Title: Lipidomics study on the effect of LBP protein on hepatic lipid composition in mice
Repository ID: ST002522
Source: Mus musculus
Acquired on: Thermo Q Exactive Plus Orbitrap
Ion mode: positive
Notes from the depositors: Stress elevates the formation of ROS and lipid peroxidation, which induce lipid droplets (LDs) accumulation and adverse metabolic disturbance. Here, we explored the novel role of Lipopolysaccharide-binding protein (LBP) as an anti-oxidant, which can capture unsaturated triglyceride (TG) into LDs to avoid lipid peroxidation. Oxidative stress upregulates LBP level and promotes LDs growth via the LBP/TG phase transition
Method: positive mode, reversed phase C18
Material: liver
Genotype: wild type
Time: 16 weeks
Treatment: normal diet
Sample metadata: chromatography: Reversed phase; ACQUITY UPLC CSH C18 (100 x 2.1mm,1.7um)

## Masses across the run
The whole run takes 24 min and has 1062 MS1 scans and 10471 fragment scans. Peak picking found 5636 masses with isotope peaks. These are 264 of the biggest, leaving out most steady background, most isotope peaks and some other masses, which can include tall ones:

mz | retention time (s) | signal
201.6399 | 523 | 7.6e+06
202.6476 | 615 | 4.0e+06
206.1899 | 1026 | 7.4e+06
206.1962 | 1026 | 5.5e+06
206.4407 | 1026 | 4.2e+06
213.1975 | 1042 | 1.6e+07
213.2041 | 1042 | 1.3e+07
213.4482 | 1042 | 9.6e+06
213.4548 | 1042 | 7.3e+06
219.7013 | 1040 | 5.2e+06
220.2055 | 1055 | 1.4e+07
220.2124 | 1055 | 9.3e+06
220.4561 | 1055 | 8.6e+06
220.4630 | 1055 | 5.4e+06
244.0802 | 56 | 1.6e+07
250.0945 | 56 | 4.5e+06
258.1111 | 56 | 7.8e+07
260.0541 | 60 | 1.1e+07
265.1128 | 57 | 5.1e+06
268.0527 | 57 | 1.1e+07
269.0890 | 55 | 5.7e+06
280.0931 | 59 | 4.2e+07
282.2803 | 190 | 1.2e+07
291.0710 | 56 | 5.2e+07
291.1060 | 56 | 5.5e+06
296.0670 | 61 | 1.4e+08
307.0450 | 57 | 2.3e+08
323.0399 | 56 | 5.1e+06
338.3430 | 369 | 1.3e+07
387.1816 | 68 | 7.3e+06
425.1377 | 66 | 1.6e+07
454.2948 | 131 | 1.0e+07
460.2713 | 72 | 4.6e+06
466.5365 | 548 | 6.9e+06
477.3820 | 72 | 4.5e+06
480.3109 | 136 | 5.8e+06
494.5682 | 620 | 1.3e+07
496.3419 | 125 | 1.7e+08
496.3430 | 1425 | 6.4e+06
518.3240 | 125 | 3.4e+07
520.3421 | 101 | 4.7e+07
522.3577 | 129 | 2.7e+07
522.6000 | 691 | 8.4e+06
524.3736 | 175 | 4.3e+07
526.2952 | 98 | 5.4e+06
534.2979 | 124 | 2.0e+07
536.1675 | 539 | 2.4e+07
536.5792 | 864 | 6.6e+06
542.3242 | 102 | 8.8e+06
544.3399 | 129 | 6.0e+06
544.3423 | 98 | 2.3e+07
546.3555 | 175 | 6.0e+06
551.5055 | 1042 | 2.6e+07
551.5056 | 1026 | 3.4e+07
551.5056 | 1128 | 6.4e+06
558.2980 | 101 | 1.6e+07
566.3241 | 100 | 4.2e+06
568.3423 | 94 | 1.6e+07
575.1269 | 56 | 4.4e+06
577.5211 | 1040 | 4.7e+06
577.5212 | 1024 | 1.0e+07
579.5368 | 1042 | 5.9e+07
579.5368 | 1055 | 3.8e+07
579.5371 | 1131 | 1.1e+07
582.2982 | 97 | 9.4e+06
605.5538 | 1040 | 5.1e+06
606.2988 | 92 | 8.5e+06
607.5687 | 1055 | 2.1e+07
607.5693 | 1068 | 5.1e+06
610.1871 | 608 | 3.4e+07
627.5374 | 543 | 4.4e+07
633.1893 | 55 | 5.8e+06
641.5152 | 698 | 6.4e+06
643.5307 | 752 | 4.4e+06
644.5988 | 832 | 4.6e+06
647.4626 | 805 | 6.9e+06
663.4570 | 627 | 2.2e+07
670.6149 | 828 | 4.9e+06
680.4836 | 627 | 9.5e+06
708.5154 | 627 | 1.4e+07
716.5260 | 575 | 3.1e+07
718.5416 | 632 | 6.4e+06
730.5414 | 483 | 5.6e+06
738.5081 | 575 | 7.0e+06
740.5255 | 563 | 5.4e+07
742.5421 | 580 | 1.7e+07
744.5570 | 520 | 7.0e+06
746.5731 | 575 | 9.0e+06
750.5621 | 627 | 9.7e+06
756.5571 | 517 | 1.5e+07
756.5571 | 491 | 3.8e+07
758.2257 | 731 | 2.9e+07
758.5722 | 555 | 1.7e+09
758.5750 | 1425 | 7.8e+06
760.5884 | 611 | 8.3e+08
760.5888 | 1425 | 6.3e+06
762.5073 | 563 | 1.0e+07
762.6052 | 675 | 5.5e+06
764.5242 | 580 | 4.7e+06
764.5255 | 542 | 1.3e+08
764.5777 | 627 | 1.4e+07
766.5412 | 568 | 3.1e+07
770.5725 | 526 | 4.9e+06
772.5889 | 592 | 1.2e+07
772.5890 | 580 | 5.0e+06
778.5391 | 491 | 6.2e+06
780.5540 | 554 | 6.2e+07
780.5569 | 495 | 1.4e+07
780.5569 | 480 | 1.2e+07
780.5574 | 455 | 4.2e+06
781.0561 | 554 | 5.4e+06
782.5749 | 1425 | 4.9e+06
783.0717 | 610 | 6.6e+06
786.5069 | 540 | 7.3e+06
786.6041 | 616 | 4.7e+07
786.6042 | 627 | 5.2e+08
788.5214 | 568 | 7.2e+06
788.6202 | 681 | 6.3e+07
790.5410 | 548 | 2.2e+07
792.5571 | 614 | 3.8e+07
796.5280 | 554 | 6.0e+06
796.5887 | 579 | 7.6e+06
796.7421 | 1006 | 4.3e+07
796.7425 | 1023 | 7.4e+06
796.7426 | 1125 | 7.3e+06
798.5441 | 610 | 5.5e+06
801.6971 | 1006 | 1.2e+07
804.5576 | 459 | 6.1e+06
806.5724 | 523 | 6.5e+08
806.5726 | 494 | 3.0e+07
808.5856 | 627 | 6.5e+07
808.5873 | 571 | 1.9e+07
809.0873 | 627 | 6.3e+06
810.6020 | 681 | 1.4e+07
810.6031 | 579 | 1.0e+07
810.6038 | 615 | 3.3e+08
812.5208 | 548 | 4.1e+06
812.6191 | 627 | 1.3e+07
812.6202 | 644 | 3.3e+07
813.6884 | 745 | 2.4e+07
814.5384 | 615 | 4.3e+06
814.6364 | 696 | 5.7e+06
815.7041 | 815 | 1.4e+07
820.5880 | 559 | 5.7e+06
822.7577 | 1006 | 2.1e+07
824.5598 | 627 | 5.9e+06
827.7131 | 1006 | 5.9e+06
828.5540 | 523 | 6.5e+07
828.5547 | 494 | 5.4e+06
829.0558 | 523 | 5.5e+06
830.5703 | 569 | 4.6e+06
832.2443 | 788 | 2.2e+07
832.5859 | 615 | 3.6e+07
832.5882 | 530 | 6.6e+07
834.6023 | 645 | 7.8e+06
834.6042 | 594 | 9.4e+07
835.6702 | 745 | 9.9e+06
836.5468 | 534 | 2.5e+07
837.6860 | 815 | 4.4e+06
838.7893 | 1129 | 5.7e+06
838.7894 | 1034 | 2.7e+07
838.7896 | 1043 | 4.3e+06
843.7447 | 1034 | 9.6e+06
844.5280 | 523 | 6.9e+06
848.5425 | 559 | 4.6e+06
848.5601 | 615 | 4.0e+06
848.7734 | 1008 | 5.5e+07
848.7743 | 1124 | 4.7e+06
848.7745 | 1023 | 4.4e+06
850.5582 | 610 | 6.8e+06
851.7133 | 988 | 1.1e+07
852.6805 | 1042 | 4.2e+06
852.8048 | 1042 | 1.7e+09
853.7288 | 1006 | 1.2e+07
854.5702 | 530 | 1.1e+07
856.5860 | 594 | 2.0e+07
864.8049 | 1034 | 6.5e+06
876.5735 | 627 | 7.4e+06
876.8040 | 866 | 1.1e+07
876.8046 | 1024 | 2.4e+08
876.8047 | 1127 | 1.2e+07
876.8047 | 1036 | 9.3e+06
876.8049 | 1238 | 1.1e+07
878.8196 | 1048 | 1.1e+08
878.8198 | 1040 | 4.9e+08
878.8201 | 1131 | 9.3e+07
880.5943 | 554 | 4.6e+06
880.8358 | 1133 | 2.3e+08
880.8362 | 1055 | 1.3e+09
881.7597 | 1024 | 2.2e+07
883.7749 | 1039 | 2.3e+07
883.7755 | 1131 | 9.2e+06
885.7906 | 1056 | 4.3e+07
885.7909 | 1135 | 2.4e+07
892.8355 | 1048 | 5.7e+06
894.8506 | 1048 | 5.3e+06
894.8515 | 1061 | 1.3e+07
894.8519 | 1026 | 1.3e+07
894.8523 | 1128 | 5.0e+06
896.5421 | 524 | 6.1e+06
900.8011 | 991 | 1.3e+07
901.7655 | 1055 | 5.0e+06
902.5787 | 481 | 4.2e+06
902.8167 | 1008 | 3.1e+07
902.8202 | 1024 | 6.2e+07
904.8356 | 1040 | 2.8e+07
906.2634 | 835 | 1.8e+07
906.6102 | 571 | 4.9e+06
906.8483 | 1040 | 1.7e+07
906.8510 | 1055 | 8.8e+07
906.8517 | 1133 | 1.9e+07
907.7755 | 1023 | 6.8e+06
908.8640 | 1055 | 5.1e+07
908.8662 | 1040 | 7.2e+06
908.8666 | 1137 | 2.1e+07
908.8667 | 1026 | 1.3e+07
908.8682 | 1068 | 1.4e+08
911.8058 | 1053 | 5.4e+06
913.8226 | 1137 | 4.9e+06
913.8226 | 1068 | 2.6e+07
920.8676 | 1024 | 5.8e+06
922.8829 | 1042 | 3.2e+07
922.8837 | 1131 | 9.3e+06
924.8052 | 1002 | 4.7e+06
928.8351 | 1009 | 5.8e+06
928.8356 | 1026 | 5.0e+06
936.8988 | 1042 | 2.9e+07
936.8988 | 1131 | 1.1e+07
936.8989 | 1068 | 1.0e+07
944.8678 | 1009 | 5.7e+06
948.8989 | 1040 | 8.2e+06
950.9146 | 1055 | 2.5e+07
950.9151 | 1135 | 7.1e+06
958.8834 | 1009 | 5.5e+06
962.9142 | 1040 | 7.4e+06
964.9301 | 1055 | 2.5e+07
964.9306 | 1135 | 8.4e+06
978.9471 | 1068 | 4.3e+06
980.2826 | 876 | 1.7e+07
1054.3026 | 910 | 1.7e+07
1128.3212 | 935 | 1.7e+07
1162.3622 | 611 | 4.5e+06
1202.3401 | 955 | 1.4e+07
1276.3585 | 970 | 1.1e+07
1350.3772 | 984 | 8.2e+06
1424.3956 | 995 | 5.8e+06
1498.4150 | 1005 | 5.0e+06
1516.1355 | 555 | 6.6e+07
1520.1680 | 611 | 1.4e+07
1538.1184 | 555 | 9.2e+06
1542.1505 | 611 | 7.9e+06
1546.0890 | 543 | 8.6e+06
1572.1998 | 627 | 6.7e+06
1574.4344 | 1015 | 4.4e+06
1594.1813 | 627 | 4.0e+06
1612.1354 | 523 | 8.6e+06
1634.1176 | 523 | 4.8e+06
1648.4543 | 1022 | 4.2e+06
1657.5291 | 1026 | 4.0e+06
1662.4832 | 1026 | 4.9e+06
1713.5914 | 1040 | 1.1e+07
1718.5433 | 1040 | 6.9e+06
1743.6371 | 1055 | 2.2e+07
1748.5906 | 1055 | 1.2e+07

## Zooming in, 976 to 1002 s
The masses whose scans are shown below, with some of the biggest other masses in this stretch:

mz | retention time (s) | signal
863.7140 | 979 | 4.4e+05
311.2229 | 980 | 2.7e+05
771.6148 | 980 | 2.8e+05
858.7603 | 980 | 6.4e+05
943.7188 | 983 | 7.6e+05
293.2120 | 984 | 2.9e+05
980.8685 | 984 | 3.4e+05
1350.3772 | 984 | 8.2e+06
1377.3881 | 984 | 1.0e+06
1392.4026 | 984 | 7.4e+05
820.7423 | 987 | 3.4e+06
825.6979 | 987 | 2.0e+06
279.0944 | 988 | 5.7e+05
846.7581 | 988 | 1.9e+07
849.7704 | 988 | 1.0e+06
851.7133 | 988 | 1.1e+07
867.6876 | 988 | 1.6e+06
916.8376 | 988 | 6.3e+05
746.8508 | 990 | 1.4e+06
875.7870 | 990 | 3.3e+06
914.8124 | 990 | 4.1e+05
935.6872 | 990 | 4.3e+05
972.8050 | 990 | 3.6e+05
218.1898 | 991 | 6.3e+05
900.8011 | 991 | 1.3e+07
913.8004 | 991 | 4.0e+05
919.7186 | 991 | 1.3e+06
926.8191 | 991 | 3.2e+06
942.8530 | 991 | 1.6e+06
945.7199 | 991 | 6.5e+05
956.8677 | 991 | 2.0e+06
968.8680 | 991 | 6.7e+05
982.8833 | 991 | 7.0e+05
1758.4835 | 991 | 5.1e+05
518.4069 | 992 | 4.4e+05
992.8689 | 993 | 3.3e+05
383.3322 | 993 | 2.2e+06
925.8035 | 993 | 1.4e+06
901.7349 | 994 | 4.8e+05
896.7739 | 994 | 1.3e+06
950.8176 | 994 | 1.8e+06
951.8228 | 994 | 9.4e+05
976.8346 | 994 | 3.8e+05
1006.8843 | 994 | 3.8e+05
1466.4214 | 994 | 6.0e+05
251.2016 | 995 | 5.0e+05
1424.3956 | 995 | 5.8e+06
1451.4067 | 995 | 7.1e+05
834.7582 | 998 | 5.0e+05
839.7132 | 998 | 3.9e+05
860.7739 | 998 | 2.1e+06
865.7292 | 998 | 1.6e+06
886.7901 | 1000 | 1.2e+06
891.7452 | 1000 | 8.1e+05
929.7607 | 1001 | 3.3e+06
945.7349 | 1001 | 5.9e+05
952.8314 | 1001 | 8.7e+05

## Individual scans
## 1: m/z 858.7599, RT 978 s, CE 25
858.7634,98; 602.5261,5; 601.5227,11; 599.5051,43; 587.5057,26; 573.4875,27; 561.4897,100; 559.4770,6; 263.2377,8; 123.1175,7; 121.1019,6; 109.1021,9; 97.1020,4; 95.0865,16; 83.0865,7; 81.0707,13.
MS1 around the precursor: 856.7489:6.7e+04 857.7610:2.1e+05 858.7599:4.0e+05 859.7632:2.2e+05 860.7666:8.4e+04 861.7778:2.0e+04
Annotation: Lipid: TG 51:4 (C54H96O6, [M+NH4]+).
Peaks:
- 858.7634 = C54H100NO6+ (precursor)
- 601.5227 = C39H69O4+
- 559.4770 = C36H63O4+
- 123.1175 = C9H15+
- 121.1019 = C9H13+
- 109.1021 = C8H13+
- 97.1020 = C7H13+
- 95.0865 = C7H11+
- 83.0865 = C6H11+
- 81.0707 = C6H9+

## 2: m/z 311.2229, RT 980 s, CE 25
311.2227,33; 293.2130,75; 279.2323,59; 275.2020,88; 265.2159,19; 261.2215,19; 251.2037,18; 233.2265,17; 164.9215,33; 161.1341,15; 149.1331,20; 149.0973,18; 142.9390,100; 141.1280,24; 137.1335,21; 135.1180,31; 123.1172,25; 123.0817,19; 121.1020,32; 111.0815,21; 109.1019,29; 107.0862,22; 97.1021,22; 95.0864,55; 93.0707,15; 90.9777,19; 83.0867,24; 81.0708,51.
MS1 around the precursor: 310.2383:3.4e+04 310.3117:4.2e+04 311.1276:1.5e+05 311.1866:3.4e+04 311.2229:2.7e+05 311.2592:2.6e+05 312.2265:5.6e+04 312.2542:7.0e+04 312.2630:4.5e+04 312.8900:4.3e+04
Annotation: Composition C18H31O4+; not identified further. Estimated probability 0.93. The spectrum may be mixed.
Peaks:
- 311.2227 = C18H31O4+ (precursor)
- 293.2130 = C18H29O3+ loss of H2O
- 275.2020 = C18H27O2+ loss of 2 H2O
- 251.2037 = C16H27O2+ loss of C2H4O2
- 161.1341 = C12H17+ loss of C6H14O4
- 149.1331 = C11H17+ loss of C7H14O4
- 149.0973 = C10H13O+ loss of C8H18O3
- 141.1280 = C9H17O+ loss of C9H14O3
- 137.1335 = C10H17+ loss of C8H14O4
- 135.1180 = C10H15+ loss of C8H16O4
- 123.1172 = C9H15+ loss of C9H16O4
- 123.0817 = C8H11O+ loss of C10H20O3
- 121.1020 = C9H13+ loss of C9H18O4
- 111.0815 = C7H11O+
- 109.1019 = C8H13+
- 107.0862 = C8H11+
- 97.1021 = C7H13+
- 95.0864 = C7H11+
- 93.0707 = C7H9+
- 83.0867 = C6H11+
- 81.0708 = C6H9+

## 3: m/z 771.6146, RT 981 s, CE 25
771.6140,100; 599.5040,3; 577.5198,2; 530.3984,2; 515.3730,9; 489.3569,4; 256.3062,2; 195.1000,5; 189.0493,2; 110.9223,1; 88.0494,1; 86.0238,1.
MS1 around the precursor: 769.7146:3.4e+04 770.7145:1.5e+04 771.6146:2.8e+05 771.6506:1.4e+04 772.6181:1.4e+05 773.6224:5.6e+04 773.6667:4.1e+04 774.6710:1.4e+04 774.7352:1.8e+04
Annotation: Ion formula probably C46H84NaO7+.

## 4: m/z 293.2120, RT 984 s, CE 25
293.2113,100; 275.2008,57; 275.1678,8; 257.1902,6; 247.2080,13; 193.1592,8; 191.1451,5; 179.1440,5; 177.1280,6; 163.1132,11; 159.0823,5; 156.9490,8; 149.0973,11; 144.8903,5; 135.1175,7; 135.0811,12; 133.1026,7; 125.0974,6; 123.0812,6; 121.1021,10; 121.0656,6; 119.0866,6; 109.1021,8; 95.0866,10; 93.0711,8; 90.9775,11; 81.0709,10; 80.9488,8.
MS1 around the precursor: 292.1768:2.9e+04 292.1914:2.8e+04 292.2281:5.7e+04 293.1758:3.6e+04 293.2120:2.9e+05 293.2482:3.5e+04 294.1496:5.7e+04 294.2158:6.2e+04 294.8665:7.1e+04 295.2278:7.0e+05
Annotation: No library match. Formula: undetermined. Losses from the precursor: CH2O2 to 247.2080. Fragments with one fitting formula: 163.1132 C11H15O+, 149.0973 C10H13O+, 135.1175 C10H15+, 133.1026 C10H13+, 125.0974 C8H13O+, 123.0812 C8H11O+, 121.1021 C9H13+, 121.0656 C8H9O+, 119.0866 C9H11+, 109.1021 C8H13+, 95.0866 C7H11+, 93.0711 C7H9+, 81.0709 C6H9+.

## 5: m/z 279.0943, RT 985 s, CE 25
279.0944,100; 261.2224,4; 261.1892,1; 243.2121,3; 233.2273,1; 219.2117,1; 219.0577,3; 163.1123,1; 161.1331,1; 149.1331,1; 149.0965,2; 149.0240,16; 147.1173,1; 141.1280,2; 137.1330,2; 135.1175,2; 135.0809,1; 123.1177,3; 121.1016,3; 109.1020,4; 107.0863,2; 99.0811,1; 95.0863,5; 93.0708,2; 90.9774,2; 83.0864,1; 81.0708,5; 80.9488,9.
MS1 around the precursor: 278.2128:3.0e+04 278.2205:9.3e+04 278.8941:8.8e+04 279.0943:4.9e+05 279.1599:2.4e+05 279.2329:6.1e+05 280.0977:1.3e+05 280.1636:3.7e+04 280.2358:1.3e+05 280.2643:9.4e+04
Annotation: Ion formula probably C18H16OP+. This scan alone may not settle the call. The spectrum may be mixed.

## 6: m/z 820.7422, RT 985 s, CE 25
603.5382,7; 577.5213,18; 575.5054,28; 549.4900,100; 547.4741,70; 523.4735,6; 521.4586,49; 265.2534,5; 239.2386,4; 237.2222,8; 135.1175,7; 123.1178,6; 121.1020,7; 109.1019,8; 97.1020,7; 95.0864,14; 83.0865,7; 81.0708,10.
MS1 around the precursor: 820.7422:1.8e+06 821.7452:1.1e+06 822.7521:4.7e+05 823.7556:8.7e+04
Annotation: Level 3: TG 48:2 | C51H94O6 | [M+NH4]+.
Peaks:
- 603.5382 = C39H71O4+
- 239.2386 = C16H31O+
- 135.1175 = C10H15+
- 123.1178 = C9H15+
- 121.1020 = C9H13+
- 109.1019 = C8H13+
- 97.1020 = C7H13+
- 95.0864 = C7H11+
- 83.0865 = C6H11+
- 81.0708 = C6H9+

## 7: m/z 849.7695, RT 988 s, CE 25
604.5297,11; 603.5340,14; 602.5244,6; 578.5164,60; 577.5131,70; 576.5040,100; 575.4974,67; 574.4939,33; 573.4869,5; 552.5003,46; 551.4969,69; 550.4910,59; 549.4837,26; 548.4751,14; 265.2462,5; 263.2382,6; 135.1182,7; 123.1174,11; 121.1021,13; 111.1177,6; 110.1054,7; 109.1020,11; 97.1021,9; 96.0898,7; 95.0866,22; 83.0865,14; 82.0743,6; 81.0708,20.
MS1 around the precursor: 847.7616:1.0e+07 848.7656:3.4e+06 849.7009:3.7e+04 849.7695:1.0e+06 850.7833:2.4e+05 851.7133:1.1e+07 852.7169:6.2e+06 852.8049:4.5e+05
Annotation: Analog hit: TG 48:2 | [M+NH4]+ | delta +29.0265 | +CH3N. That gives C52H97NO6 ([M+NH4]+). The formula is firmer than the structure.
Peaks:
- 603.5340 = C34H71N2O6+
- 577.5131 = C36H67NO4+•
- 576.5040 = C36H66NO4+
- 575.4974 = C36H65NO4+•
- 135.1182 = C10H15+
- 123.1174 = C9H15+
- 121.1021 = C9H13+
- 111.1177 = C8H15+
- 109.1020 = C8H13+
- 97.1021 = C7H13+
- 95.0866 = C7H11+

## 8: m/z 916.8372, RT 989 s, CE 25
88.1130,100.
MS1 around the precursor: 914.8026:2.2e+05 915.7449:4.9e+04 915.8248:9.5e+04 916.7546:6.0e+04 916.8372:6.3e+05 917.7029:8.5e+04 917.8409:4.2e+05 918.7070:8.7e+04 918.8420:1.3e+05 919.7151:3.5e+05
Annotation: Composition C58H110NO6+; not identified further. Estimated probability 0.93. Likely class: Glycerolipids.

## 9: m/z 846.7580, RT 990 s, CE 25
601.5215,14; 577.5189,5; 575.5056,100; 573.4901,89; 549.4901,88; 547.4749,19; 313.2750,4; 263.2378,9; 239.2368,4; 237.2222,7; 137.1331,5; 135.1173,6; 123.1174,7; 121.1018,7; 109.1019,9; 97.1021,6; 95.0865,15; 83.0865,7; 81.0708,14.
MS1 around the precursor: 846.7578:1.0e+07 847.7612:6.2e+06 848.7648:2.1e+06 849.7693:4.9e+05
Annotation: Level 3: TG 50:3 | C53H96O6 | [M+NH4]+.
Peaks:
- 547.4749 = C35H63O4+
- 137.1331 = C10H17+
- 135.1173 = C10H15+
- 123.1174 = C9H15+
- 121.1018 = C9H13+
- 109.1019 = C8H13+
- 97.1021 = C7H13+
- 95.0865 = C7H11+
- 83.0865 = C6H11+
- 81.0708 = C6H9+

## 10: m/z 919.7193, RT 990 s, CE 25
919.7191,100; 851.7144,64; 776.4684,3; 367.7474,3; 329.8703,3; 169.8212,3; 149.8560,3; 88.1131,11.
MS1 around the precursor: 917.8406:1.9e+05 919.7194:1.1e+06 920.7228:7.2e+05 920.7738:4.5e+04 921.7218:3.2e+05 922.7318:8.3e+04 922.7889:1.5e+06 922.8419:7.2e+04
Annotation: Composition C57H100KO6+; not identified further. Another ion of the same compound would help confirm this.

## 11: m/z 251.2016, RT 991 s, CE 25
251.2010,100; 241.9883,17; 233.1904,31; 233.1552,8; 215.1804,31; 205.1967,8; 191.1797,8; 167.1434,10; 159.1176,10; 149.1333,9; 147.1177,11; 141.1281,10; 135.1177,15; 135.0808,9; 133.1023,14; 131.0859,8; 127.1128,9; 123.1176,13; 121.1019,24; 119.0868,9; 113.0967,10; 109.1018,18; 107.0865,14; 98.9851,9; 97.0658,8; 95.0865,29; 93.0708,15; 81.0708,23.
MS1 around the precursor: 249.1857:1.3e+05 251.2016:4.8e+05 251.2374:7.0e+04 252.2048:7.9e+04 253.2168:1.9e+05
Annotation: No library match. Formula: undetermined. Losses from the precursor: 2 H2O to 215.1804, CH2O2 to 205.1967. Fragments with one fitting formula: 149.1333 C11H17+, 147.1177 C11H15+, 135.1177 C10H15+, 133.1023 C10H13+, 127.1128 C8H15O+, 123.1176 C9H15+, 121.1019 C9H13+, 119.0868 C9H11+, 113.0967 C7H13O+, 109.1018 C8H13+, 107.0865 C8H11+, 97.0658 C6H9O+, 95.0865 C7H11+, 93.0708 C7H9+, 81.0708 C6H9+.

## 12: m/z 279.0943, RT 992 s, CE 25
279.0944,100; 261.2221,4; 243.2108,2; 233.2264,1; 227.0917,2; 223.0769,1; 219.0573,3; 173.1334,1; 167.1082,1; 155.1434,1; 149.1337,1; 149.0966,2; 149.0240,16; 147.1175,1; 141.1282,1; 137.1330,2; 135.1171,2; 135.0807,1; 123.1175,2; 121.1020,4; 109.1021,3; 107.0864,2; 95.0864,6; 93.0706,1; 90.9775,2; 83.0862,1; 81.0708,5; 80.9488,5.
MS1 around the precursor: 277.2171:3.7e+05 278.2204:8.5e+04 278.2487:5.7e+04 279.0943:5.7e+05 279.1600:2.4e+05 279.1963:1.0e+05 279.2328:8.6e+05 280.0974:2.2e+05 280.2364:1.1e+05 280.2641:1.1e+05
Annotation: Ion formula probably C18H16OP+. This scan alone may not settle the call. The spectrum may be mixed.

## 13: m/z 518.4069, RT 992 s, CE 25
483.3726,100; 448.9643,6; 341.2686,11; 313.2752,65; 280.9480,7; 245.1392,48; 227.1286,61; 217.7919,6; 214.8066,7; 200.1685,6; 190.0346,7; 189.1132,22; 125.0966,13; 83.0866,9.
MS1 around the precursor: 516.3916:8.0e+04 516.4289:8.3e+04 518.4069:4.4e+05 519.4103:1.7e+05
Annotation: Ion formula probably C28H56NO7+. This spectrum alone may not be enough to confirm it.

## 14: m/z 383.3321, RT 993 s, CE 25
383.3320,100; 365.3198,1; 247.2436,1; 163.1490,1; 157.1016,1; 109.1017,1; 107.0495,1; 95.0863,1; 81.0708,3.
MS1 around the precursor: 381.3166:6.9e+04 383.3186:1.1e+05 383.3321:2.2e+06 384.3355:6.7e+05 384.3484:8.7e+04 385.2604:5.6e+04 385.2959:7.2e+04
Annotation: Tentatively 3,5-cholestadien-7-one, CC(C)CCCC(C)C1CCC2C3C(=O)C=C4C=CCCC4(C)C3CCC12C (C27H42O, [M+H]+). Estimated probability 0.51. Likely class: Steroids and steroid derivatives.
Candidates, with the chance of each:
- 3,5-cholestadien-7-one, CC(C)CCCC(C)C1CCC2C3C(=O)C=C4C=CCCC4(C)C3CCC12C as [M+H]+ (51%)
- CC(C)CCCC(C)C1CCC2C3=CC=C4CC(=O)CCC4(C)C3CCC21C as [M+H]+ (13%)
- 7-Oxocholesterol, CC(C)CCCC(C)C1CCC2C3C(=O)C=C4CC(O)CCC4(C)C3CCC12C as [M+H-H2O]+ (4%)
- CC(C)CCCC(C)C1CCC2C3C(C=O)=C4C=CCCC4(C)C3CCC12C as [M+H]+ (4%)
- other (28%)
Peaks:
- 383.3320 = C27H43O+ (precursor)
- 247.2436 = C18H31+ loss of C9H12O
- 163.1490 = C12H19+
- 157.1016 = C12H13+
- 109.1017 = C8H13+
- 107.0495 = C7H7O+
- 95.0863 = C7H11+
- 81.0708 = C6H9+

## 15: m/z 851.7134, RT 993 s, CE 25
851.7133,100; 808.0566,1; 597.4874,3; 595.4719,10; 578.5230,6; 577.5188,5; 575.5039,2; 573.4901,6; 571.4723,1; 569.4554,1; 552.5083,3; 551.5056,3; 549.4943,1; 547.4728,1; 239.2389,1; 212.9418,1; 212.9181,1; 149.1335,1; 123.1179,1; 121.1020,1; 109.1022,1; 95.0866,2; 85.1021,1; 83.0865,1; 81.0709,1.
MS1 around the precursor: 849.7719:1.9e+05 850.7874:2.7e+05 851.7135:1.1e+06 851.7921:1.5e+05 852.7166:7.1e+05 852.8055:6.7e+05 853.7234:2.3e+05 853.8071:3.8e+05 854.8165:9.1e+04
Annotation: Elutes with scan 9, and the two masses fit one molecule, C53H96O6, as [M+NH4]+ there and [M+Na]+ here. That would make the ion C53H96NaO6+.

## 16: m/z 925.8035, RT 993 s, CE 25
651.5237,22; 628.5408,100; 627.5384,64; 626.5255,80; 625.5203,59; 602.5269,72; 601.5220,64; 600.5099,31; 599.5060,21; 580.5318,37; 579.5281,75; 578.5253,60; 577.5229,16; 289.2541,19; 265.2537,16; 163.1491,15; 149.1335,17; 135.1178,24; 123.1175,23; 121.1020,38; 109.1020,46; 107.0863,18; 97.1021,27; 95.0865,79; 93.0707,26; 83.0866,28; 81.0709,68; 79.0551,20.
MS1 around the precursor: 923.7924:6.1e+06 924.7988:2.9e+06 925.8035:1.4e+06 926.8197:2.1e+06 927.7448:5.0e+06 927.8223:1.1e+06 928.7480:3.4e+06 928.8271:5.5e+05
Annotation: Ion formula probably C58H105N2O6+. Another ion of the same compound would help confirm this. Estimated probability 0.89.
Peaks:
- 625.5203 = C36H69N2O6+
- 599.5060 = C34H67N2O6+
- 579.5281 = C39H67N2O+
- 577.5229 = C37H69O4+
- 289.2541 = C20H33O+
- 163.1491 = C12H19+
- 149.1335 = C11H17+
- 135.1178 = C10H15+
- 123.1175 = C9H15+
- 121.1020 = C9H13+
- 109.1020 = C8H13+
- 107.0863 = C8H11+
- 97.1021 = C7H13+
- 95.0865 = C7H11+
- 93.0707 = C7H9+
- 83.0866 = C6H11+
- 81.0709 = C6H9+
- 79.0551 = C6H7+

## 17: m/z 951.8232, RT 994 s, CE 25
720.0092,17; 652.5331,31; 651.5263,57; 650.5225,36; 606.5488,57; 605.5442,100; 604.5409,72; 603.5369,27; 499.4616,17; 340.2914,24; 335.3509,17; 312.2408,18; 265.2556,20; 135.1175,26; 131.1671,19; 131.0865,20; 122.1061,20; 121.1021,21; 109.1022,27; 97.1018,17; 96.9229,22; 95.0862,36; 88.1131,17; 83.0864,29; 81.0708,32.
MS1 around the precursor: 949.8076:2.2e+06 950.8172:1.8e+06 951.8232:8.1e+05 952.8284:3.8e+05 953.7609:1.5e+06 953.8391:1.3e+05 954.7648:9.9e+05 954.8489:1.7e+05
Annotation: Composition C61H108NO6+; not identified further. Estimated probability 0.97. Likely class: Glycerolipids. The selected precursor is its M+1 isotope peak.

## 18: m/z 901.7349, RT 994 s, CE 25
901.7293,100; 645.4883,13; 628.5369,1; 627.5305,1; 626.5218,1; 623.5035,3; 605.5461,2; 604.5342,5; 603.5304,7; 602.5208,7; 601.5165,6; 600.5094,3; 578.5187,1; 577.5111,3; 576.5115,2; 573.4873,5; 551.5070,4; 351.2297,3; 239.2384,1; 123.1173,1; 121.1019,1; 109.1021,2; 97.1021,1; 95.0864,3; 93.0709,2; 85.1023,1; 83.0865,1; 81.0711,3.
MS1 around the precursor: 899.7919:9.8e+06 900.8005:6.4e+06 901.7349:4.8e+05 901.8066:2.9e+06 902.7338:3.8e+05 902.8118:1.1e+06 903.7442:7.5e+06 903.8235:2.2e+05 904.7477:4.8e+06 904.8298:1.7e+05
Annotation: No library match. Formula: undetermined. Fragments with one fitting formula: 123.1173 C9H15+, 121.1019 C9H13+, 109.1021 C8H13+, 97.1021 C7H13+, 95.0864 C7H11+, 93.0709 C7H9+, 85.1023 C6H13+, 83.0865 C6H11+, 81.0711 C6H9+. The spectrum may be mixed.

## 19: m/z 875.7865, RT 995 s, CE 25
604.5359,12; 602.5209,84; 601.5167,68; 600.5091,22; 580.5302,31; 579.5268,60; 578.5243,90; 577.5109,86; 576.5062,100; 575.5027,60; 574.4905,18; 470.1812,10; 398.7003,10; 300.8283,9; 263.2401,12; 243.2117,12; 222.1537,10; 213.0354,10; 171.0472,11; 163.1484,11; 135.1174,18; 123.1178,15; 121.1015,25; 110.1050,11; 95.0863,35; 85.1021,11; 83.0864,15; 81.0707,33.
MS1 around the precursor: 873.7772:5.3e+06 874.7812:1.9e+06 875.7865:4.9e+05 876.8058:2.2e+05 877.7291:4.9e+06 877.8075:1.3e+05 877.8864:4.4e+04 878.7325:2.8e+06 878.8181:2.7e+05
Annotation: Ion formula probably C54H103N2O6+. Estimated probability 0.55.
Candidates for C54H99NO6 [M+NH4]+, with the chance of each:
- CCCCCC=CCC=CCCCCCCCC(=O)OC(COC(=O)CCCCCCCC=CCCCCCCCN)COC(=O)CCCCCCCCCCCCCCC (in silico) (7%)
- CCCCCC=CCC=CCCCCCCCC(=O)OCC(COC(=O)CCCCCCCC=CCCCCCCCN)OC(=O)CCCCCCCCCCCCCCC (in silico) (4%)
- other (89%)
Peaks:
- 604.5359 = C38H70NO4+
- 602.5209 = C38H68NO4+
- 577.5109 = C36H67NO4+•
- 575.5027 = C32H67N2O6+
- 263.2401 = C18H31O+
- 135.1174 = C10H15+
- 123.1178 = C9H15+
- 121.1015 = C9H13+
- 95.0863 = C7H11+
- 85.1021 = C6H13+
- 83.0864 = C6H11+
- 81.0707 = C6H9+

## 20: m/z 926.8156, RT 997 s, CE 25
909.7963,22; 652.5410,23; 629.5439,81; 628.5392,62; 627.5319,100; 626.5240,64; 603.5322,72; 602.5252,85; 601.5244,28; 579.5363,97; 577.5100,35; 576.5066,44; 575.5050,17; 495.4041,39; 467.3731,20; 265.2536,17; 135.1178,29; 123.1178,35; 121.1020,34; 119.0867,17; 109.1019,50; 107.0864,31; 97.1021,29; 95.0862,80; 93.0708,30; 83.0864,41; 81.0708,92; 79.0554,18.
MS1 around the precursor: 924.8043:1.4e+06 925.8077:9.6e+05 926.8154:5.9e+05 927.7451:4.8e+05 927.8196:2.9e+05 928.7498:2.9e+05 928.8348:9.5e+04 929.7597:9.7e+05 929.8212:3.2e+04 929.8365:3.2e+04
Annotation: Ion formula probably C59H106NO6+. The selected precursor is its M+2 isotope peak.

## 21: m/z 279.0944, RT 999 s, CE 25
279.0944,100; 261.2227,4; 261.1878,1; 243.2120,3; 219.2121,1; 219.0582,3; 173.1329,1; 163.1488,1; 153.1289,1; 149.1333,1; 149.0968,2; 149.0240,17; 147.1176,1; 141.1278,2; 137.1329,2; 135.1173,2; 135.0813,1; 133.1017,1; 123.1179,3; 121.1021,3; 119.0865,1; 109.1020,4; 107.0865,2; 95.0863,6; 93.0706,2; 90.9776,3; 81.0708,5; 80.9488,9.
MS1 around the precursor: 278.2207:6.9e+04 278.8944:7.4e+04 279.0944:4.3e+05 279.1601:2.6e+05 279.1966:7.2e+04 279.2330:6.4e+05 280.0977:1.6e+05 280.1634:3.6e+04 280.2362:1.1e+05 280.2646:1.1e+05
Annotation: Ion formula probably C18H16OP+. This scan alone may not settle the call. The spectrum may be mixed.

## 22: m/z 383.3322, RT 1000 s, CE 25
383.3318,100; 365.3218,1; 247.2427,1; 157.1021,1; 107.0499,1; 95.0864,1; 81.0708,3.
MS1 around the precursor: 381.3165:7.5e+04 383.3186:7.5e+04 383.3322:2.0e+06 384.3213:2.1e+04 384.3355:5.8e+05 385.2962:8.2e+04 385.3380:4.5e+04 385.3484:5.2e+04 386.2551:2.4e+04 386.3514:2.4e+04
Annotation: Tentatively 3,5-cholestadien-7-one, CC(C)CCCC(C)C1CCC2C3C(=O)C=C4C=CCCC4(C)C3CCC12C (C27H42O, [M+H]+). Estimated probability 0.51. Likely class: Steroids and steroid derivatives.
Candidates, with the chance of each:
- 3,5-cholestadien-7-one, CC(C)CCCC(C)C1CCC2C3C(=O)C=C4C=CCCC4(C)C3CCC12C as [M+H]+ (51%)
- CC(C)CCCC(C)C1CCC2C3=CC=C4CC(=O)CCC4(C)C3CCC21C as [M+H]+ (13%)
- 7-Oxocholesterol, CC(C)CCCC(C)C1CCC2C3C(=O)C=C4CC(O)CCC4(C)C3CCC12C as [M+H-H2O]+ (4%)
- CC(C)CCCC(C)C1CCC2C3C(C=O)=C4C=CCCC4(C)C3CCC12C as [M+H]+ (4%)
- other (28%)
Peaks:
- 383.3318 = C27H43O+ (precursor)
- 157.1021 = C12H13+
- 107.0499 = C7H7O+
- 95.0864 = C7H11+
- 81.0708 = C6H9+

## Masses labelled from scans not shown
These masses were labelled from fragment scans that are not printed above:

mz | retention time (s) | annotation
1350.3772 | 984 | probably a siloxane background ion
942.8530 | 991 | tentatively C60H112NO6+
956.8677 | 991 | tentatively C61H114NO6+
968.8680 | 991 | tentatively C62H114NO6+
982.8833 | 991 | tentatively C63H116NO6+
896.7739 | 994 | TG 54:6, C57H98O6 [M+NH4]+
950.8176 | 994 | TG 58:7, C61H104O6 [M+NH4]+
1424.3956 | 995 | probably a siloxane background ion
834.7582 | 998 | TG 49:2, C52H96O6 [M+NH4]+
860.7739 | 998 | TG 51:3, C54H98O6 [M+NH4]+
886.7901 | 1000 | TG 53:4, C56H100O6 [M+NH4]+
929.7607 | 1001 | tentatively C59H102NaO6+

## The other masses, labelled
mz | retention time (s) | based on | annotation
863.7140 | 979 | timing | probably [M+Na]+ of the molecule that gives 858.7603 (TG 51:4)
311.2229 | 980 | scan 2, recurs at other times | C18H31O4+ (the spectrum may be mixed) (perhaps background, or a peak's tail)
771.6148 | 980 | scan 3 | tentatively C46H84NaO7+
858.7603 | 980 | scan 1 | TG 51:4, C54H96O6 [M+NH4]+
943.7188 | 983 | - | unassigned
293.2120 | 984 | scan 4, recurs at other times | unassigned (perhaps background, or a peak's tail)
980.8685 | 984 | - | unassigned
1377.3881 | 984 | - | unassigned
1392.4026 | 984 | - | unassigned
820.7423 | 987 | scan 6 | TG 48:2, C51H94O6 [M+NH4]+
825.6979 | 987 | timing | probably [M+Na]+ of the molecule that gives 820.7423 (TG 48:2)
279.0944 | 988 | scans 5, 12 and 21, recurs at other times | tentatively C18H16OP+ (the spectrum may be mixed) (perhaps background, or a peak's tail)
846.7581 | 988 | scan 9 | TG 50:3, C53H96O6 [M+NH4]+
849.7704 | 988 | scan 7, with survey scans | probably an isotope peak of 846.7581, and not the ion that its scan alone suggests
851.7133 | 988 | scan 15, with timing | probably [M+Na]+ of the molecule that gives 846.7581 (TG 50:3)
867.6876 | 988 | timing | probably [M+K]+ of the molecule that gives 846.7581 (TG 50:3)
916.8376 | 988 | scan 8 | C58H110NO6+
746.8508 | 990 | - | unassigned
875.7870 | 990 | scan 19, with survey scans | probably an isotope peak of 872.7737, and not the ion that its scan alone suggests
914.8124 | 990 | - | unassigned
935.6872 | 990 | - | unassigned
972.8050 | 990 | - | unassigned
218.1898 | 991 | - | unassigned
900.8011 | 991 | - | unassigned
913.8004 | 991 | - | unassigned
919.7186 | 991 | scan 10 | probably C57H100KO6+
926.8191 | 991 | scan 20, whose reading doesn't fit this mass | unassigned
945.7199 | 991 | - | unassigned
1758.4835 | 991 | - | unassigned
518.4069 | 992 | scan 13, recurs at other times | tentatively C28H56NO7+ (perhaps background, or a peak's tail)
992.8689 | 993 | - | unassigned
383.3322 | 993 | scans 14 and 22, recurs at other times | tentatively 3,5-cholestadien-7-one, C27H42O [M+H]+ (perhaps background, or a peak's tail)
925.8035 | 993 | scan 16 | tentatively C58H105N2O6+
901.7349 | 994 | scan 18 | unassigned
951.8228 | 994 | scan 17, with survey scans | probably an isotope peak of 950.8176
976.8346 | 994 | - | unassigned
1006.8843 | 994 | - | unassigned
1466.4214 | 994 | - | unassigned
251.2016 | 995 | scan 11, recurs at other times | unassigned (perhaps background, or a peak's tail)
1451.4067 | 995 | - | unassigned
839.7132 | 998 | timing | probably [M+Na]+ of the molecule that gives 834.7582 (TG 49:2)
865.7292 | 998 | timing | probably [M+Na]+ of the molecule that gives 860.7739 (TG 51:3)
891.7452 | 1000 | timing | probably [M+Na]+ of the molecule that gives 886.7901 (TG 53:4)
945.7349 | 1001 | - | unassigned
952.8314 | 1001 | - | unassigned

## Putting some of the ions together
- At 980 s, 2 masses probably come from one molecule, TG 51:4 (C54H96O6): 858.7603 [M+NH4]+ and 863.7140 [M+Na]+.
- At 987 s, 2 masses probably come from one molecule, TG 48:2 (C51H94O6): 820.7423 [M+NH4]+ and 825.6979 [M+Na]+.
- At 988 s, 3 masses probably come from one molecule, TG 50:3 (C53H96O6): 846.7581 [M+NH4]+, 851.7133 [M+Na]+ and 867.6876 [M+K]+.
- At 998 s, 2 masses probably come from one molecule, TG 51:3 (C54H98O6): 860.7739 [M+NH4]+ and 865.7292 [M+Na]+.
- At 998 s, 2 masses probably come from one molecule, TG 49:2 (C52H96O6): 834.7582 [M+NH4]+ and 839.7132 [M+Na]+.
- At 1000 s, 2 masses probably come from one molecule, TG 53:4 (C56H100O6): 886.7901 [M+NH4]+ and 891.7452 [M+Na]+.